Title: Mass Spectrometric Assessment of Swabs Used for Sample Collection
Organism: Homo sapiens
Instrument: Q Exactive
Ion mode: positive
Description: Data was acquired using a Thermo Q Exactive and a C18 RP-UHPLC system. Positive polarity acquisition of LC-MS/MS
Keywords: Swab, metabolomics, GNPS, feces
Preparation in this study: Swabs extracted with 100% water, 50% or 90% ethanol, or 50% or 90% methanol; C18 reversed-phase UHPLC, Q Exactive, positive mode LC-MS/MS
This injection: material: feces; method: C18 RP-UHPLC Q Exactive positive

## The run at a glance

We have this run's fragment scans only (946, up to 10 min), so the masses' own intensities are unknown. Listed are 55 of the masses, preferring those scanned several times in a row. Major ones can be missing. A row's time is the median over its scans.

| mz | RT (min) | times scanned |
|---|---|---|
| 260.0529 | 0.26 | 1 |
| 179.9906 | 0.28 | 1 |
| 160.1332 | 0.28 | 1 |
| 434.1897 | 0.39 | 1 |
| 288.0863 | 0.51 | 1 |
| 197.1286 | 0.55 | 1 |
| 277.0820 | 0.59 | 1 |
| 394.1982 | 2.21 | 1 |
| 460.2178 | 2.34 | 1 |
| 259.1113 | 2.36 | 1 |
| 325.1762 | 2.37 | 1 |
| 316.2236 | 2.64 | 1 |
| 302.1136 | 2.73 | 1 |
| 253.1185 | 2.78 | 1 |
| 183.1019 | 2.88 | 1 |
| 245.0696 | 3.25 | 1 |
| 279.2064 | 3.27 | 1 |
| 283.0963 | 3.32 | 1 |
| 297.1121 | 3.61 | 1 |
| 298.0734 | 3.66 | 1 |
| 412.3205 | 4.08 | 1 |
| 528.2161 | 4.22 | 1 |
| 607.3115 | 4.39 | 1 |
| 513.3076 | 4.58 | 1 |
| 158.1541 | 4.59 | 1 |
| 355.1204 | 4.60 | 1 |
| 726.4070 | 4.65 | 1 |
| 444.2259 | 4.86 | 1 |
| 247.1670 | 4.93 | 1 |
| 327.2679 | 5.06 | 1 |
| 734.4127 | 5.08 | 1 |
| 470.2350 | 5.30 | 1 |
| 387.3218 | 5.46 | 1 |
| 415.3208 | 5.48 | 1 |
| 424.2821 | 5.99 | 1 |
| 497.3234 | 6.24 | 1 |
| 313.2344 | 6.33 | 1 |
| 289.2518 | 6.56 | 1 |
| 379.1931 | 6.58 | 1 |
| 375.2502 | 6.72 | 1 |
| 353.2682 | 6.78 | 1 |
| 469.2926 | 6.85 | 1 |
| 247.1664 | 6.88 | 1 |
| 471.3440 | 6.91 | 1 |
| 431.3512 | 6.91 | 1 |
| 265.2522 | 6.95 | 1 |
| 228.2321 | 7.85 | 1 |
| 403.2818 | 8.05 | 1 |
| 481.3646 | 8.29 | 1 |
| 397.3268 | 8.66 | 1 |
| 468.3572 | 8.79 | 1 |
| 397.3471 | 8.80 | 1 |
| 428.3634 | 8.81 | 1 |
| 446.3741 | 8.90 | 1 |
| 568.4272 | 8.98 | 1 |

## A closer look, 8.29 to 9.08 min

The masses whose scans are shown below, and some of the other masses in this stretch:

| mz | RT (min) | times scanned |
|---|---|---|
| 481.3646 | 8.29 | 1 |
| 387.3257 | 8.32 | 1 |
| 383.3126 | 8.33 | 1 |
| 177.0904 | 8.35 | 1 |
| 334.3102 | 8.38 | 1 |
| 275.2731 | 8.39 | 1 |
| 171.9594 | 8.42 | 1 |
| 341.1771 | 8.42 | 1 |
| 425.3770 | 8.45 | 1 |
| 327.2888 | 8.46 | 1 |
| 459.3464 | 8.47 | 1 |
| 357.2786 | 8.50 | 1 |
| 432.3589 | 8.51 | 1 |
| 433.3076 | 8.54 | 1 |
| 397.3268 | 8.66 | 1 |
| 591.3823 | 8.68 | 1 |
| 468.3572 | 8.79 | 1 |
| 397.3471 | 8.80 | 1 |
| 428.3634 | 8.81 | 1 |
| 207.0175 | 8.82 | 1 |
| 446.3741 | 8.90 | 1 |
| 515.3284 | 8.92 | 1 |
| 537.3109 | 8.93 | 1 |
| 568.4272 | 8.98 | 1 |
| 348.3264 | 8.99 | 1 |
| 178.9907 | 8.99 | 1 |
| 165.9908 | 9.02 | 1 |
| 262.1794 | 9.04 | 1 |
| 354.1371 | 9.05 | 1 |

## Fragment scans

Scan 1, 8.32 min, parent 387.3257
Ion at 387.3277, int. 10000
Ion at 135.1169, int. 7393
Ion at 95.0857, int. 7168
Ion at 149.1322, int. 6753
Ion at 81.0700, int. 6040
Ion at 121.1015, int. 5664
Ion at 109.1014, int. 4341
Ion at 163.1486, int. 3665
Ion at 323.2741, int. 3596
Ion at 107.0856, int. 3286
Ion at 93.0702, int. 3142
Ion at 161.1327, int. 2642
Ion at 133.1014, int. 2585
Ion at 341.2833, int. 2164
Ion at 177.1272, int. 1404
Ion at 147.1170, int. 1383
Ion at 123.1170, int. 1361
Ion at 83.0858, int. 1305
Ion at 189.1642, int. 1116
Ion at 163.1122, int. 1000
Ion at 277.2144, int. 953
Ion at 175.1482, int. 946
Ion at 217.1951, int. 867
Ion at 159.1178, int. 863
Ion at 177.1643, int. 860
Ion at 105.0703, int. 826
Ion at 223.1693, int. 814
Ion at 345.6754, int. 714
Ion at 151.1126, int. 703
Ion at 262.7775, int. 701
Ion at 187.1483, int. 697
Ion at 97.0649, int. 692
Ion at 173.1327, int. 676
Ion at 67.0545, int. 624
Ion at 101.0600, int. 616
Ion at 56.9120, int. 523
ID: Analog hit: Lithocholic acid | CC(CCC(=O)O)C1CCC2C3CCC4CC(O)CCC4(C)C3CCC12C | [M+H-H2O]+ | delta +28.0313 | +C2H4. That gives C26H43O2+. The scaffold is a hypothesis.
Fragment ions: 67.0545 C5H7+; 81.0700 C6H9+; 83.0858 C6H11+; 93.0702 C7H9+; 95.0857 C7H11+; 97.0649 C6H9O+; 101.0600 C5H9O2+; 105.0703 C8H9+; 107.0856 C8H11+; 109.1014 C8H13+; 121.1015 C9H13+; 123.1170 C9H15+; 133.1014 C10H13+; 135.1169 C10H15+; 147.1170 C11H15+; 149.1322 C11H17+; 151.1126 C10H15O+; 159.1178 C12H15+; 161.1327 C12H17+; 163.1122 C11H15O+; 163.1486 C12H19+; 173.1327 C13H17+; 175.1482 C13H19+; 177.1272 C12H17O+; 177.1643 C13H21+; 187.1483 C14H19+; 189.1642 C14H21+; 217.1951 C16H25+; 223.1693 C14H23O2+; 323.2741 C24H35+; 387.3277 C26H43O2+ (precursor)

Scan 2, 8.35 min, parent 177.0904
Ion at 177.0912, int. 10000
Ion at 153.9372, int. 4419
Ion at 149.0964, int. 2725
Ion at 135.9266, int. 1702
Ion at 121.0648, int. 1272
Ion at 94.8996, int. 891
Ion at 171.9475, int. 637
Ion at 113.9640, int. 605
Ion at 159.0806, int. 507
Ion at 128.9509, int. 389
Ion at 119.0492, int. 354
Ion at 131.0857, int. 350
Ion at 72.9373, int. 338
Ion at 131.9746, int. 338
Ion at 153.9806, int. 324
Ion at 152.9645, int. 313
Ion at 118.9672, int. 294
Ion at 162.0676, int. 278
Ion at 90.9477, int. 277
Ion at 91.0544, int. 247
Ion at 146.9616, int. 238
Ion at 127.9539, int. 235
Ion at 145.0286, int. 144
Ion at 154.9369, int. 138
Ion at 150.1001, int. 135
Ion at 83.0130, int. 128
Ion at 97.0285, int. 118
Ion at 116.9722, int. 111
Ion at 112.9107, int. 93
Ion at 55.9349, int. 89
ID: Best ion formula, uncertain: C11H13O2+.

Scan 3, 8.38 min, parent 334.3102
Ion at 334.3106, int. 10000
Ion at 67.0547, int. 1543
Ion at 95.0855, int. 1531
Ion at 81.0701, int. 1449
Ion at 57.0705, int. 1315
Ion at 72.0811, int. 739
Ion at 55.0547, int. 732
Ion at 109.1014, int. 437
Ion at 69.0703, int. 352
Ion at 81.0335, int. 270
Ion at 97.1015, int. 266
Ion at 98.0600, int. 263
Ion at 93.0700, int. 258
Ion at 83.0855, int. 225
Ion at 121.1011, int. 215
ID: Composition C22H40NO+; not identified further. Likely class: Fatty Acyls.
Fragment ions: 55.0547 C4H7+; 57.0705 C4H9+; 67.0547 C5H7+; 69.0703 C5H9+; 72.0811 C4H10N+; 81.0335 C5H5O+; 81.0701 C6H9+; 83.0855 C6H11+; 93.0700 C7H9+; 95.0855 C7H11+; 97.1015 C7H13+; 98.0600 C5H8NO+; 109.1014 C8H13+; 121.1011 C9H13+; 334.3106 C22H40NO+ (precursor)

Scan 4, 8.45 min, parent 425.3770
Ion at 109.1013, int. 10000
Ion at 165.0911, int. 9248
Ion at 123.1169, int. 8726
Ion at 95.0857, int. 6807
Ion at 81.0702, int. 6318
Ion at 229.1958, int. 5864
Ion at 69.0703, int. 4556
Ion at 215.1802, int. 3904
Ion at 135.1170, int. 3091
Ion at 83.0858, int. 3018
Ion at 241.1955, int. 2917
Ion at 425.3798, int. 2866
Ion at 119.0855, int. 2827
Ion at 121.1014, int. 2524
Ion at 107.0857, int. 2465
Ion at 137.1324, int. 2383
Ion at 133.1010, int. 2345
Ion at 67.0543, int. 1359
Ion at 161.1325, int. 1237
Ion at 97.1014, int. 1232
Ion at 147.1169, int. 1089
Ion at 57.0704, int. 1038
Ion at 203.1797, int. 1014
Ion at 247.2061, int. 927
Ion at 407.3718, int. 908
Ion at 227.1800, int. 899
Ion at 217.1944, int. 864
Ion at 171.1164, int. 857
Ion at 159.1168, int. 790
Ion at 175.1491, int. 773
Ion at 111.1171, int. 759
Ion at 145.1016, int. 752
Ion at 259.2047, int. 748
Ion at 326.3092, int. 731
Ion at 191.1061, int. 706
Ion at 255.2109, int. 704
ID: Composition C30H49O+; not identified further. Likely class: Prenol lipids.
Fragment ions: 57.0704 C4H9+; 67.0543 C5H7+; 69.0703 C5H9+; 81.0702 C6H9+; 83.0858 C6H11+; 95.0857 C7H11+; 97.1014 C7H13+; 107.0857 C8H11+; 109.1013 C8H13+; 111.1171 C8H15+; 119.0855 C9H11+; 121.1014 C9H13+; 123.1169 C9H15+; 133.1010 C10H13+; 135.1170 C10H15+; 137.1324 C10H17+; 145.1016 C11H13+; 147.1169 C11H15+; 159.1168 C12H15+; 161.1325 C12H17+; 171.1164 C13H15+; 175.1491 C13H19+; 203.1797 C15H23+; 215.1802 C16H23+; 217.1944 C16H25+; 227.1800 C17H23+; 229.1958 C17H25+; 241.1955 C18H25+; 247.2061 C17H27O+; 255.2109 C19H27+; 259.2047 C18H27O+; 425.3798 C30H49O+ (precursor)

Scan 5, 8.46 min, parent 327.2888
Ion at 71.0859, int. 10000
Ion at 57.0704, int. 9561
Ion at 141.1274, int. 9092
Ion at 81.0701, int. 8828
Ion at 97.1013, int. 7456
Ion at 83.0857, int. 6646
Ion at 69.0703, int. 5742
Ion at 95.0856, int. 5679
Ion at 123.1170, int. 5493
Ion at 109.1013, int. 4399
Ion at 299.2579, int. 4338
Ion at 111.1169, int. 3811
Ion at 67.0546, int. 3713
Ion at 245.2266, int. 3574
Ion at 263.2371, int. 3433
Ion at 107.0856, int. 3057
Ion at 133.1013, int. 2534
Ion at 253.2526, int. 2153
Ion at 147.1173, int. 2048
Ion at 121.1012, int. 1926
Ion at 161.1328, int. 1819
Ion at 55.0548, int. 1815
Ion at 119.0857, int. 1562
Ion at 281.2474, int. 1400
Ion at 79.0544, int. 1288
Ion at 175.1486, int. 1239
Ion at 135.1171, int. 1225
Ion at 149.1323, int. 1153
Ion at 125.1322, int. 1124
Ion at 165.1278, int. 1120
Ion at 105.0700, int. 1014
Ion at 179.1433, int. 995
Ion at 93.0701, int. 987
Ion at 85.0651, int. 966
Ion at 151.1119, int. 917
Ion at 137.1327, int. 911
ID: Ion C20H39O3+, likely [M+H]+ of C20H38O3; structure open.
Candidates for C20H38O3 [M+H]+, with the chance of each: ethyl 10-oxooctadecanoate, CCCCCCCCC(=O)CCCCCCCCC(=O)OCC (0.24); not listed (0.76)
Fragment ions: 55.0548 C4H7+; 57.0704 C4H9+; 67.0546 C5H7+; 69.0703 C5H9+; 71.0859 C5H11+; 79.0544 C6H7+; 81.0701 C6H9+; 83.0857 C6H11+; 85.0651 C5H9O+; 93.0701 C7H9+; 95.0856 C7H11+; 97.1013 C7H13+; 105.0700 C8H9+; 107.0856 C8H11+; 109.1013 C8H13+; 111.1169 C8H15+; 119.0857 C9H11+; 121.1012 C9H13+; 123.1170 C9H15+; 125.1322 C9H17+; 133.1013 C10H13+; 135.1171 C10H15+; 137.1327 C10H17+; 141.1274 C9H17O+; 147.1173 C11H15+; 149.1323 C11H17+; 151.1119 C10H15O+; 161.1328 C12H17+; 165.1278 C11H17O+; 175.1486 C13H19+; 179.1433 C12H19O+; 245.2266 C18H29+; 253.2526 C17H33O+; 263.2371 C18H31O+; 281.2474 C18H33O2+; 299.2579 C18H35O3+

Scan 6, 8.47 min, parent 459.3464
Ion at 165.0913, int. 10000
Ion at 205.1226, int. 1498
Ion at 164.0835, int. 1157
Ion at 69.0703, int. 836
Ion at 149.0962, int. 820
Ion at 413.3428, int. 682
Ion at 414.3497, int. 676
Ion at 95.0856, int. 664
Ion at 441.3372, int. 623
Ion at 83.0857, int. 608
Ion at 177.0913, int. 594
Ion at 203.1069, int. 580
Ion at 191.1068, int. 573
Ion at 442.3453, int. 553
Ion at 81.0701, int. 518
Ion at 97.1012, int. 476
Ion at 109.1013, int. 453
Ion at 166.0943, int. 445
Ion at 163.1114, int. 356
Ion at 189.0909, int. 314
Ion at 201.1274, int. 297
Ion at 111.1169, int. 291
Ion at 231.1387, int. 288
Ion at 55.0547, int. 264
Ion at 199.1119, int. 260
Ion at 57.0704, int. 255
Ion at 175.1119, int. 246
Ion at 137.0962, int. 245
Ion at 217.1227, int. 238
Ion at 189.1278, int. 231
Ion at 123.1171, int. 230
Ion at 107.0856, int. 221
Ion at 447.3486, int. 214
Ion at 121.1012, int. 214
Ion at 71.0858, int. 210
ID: Composition C29H47O4+; not identified further. Likely class: Prenol lipids.
Fragment ions: 69.0703 C5H9+; 81.0701 C6H9+; 83.0857 C6H11+; 95.0856 C7H11+; 97.1012 C7H13+; 109.1013 C8H13+; 149.0962 C10H13O+; 164.0835 C10H12O2+•; 165.0913 C10H13O2+; 177.0913 C11H13O2+; 191.1068 C12H15O2+; 203.1069 C13H15O2+; 205.1226 C13H17O2+; 413.3428 C28H45O2+; 441.3372 C29H45O3+

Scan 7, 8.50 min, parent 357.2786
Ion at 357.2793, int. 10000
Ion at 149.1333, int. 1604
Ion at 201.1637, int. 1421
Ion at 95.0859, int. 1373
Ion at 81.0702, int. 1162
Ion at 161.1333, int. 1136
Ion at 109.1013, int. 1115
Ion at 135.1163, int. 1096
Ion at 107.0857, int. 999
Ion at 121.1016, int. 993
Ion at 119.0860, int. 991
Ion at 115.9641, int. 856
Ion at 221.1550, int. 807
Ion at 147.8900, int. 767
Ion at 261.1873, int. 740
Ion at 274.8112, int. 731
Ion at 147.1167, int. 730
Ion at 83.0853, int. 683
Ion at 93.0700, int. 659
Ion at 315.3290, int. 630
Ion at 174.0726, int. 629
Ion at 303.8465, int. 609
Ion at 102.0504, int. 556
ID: Composition C24H37O2+; not identified further. Likely class: Steroids and steroid derivatives.
Fragment ions: 81.0702 C6H9+; 83.0853 C6H11+; 93.0700 C7H9+; 95.0859 C7H11+; 107.0857 C8H11+; 109.1013 C8H13+; 119.0860 C9H11+; 121.1016 C9H13+; 135.1163 C10H15+; 147.1167 C11H15+; 149.1333 C11H17+; 161.1333 C12H17+; 201.1637 C15H21+; 221.1550 C14H21O2+; 357.2793 C24H37O2+ (precursor)

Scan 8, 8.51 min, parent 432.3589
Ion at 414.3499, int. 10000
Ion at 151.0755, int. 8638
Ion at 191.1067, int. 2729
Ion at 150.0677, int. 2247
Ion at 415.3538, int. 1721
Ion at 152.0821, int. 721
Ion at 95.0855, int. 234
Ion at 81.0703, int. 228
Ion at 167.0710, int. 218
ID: Formula C26H45N3O2 ([M+H]+), rings plus double bonds: 6. No structure assigned.
Fragment ions: 150.0677 C9H10O2+•; 151.0755 C9H11O2+; 152.0821 C7H10N3O+; 191.1067 C12H15O2+; 414.3499 C26H44N3O+

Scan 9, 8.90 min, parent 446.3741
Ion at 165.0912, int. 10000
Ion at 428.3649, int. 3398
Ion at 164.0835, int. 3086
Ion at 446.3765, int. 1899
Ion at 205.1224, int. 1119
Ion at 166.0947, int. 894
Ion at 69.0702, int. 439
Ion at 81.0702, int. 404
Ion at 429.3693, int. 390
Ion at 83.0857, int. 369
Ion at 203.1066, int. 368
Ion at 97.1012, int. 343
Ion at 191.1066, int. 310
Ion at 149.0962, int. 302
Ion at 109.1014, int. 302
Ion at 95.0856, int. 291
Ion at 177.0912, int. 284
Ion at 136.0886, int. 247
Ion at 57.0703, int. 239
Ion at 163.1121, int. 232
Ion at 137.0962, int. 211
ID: C27H48N3O2+ fits the precursor's mass; [M+H]+ of C27H47N3O2. Structure not assigned.
Fragment ions: 69.0702 C5H9+; 81.0702 C6H9+; 164.0835 C10H12O2+•; 165.0912 C10H13O2+; 205.1224 C13H17O2+; 428.3649 C27H46N3O+; 446.3765 C27H48N3O2+ (precursor)

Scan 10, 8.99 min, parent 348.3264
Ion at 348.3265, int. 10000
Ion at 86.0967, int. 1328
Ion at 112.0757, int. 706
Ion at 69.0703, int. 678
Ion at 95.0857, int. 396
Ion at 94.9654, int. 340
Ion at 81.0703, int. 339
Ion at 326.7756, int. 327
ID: Composition C23H42NO+; not identified further. Likely class: Piperidines.
Fragment ions: 69.0703 C5H9+; 81.0703 C6H9+; 86.0967 C5H12N+; 95.0857 C7H11+; 112.0757 C6H10NO+; 348.3265 C23H42NO+ (precursor)

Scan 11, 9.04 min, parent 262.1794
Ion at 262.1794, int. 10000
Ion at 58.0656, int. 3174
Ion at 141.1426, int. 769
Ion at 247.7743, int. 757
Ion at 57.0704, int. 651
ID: Best ion formula, uncertain: C16H24NO2+.
Fragment ions: 57.0704 C4H9+; 58.0656 C3H8N+; 262.1794 C16H24NO2+ (precursor)

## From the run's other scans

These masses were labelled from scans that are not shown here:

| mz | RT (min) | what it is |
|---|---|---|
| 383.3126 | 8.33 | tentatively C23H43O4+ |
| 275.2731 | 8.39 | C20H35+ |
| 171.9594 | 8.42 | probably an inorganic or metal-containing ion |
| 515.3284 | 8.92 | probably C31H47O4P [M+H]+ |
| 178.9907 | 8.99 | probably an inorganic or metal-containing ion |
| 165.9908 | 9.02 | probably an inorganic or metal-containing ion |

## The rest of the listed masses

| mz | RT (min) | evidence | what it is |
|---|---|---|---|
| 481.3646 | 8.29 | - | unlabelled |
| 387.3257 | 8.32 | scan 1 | C26H43O2+ |
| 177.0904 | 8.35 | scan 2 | tentatively C11H13O2+ |
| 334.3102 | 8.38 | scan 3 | C22H40NO+ |
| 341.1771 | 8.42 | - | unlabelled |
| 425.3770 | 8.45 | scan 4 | C30H49O+ |
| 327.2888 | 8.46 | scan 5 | probably C20H38O3 [M+H]+ |
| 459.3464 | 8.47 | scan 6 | C29H47O4+ |
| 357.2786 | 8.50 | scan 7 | C24H37O2+ |
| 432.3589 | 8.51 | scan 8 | probably C26H45N3O2 [M+H]+ |
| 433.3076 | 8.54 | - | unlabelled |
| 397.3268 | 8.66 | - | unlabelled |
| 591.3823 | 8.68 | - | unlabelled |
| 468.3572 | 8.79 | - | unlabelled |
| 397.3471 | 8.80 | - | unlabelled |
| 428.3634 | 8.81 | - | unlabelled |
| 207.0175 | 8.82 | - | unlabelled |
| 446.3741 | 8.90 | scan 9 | probably C27H47N3O2 [M+H]+ |
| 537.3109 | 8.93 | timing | probably [M+Na]+ of the molecule that gives 515.3284 (C31H47O4P) |
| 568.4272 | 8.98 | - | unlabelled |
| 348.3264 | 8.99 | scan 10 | C23H42NO+ |
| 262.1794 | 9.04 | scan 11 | tentatively C16H24NO2+ |
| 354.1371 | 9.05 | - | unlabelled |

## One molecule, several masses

- At 8.92 min, 2 masses probably come from one molecule, C31H47O4P: 515.3284 [M+H]+ and 537.3109 [M+Na]+.